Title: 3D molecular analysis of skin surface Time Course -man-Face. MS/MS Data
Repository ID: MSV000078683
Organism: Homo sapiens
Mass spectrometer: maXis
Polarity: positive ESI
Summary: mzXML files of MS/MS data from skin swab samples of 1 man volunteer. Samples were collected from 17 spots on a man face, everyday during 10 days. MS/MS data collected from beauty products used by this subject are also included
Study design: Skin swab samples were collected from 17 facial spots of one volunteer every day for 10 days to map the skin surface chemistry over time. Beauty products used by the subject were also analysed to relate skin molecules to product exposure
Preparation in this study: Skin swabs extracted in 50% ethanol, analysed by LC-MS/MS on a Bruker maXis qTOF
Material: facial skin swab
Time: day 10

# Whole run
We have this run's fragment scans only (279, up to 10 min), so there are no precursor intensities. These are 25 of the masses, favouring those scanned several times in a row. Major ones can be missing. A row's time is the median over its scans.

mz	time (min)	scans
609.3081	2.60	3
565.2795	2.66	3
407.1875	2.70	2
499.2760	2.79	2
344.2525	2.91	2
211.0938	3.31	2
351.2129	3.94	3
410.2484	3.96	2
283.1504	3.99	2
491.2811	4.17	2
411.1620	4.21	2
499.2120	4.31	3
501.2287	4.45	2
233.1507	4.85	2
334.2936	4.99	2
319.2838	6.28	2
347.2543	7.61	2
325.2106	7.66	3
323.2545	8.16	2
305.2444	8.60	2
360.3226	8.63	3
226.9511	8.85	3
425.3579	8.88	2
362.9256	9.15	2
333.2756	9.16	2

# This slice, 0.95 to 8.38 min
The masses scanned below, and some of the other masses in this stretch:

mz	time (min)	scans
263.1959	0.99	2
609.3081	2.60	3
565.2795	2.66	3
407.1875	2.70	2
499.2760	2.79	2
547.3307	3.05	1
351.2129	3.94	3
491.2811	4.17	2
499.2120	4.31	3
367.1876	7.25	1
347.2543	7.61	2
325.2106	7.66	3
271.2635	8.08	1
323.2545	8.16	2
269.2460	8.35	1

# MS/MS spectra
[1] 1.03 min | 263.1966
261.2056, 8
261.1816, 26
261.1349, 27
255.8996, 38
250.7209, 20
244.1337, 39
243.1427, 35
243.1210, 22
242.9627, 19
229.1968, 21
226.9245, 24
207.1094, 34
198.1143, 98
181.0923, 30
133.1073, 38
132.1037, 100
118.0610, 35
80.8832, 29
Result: Tentative composition C12H27N2O4+. Some main peaks are unassigned, so the spectrum may be mixed.

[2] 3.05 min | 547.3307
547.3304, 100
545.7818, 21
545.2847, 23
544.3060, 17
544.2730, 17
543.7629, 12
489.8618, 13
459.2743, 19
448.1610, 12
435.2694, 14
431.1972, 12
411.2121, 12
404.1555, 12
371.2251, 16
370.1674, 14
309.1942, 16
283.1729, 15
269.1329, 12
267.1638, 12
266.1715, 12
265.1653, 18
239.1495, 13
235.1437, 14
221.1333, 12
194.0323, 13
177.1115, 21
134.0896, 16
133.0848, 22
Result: Tentative composition C24H51O13+.

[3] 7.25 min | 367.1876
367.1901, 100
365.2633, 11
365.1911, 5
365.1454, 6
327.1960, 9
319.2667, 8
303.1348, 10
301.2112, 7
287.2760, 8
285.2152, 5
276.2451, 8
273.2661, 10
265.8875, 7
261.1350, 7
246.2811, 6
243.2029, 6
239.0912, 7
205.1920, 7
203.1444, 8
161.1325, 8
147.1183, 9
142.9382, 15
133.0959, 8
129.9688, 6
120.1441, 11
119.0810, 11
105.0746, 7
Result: Tentative composition C21H28NaO4+.

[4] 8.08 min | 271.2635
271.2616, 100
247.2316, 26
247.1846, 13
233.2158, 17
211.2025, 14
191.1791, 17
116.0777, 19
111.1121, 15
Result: Tentative composition C17H35O2+. A better scan would help confirm this.

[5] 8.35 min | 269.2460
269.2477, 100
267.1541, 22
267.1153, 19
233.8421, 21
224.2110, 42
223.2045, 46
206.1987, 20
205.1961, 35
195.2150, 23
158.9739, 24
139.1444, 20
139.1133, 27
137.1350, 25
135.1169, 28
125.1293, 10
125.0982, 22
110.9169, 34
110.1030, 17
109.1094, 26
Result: Tentative composition C17H33O2+. Some main peaks are unassigned, so the spectrum may be mixed.

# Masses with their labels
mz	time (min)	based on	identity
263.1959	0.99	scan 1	tentatively C12H27N2O4+ (the spectrum may be mixed)
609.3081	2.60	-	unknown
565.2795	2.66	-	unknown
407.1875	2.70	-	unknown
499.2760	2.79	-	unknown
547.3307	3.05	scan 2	tentatively C24H51O13+
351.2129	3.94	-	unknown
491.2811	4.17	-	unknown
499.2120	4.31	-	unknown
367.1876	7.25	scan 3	tentatively C21H28NaO4+
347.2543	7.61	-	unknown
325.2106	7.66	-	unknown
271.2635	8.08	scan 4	tentatively C17H35O2+
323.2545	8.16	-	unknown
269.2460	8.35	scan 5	tentatively C17H33O2+ (the spectrum may be mixed)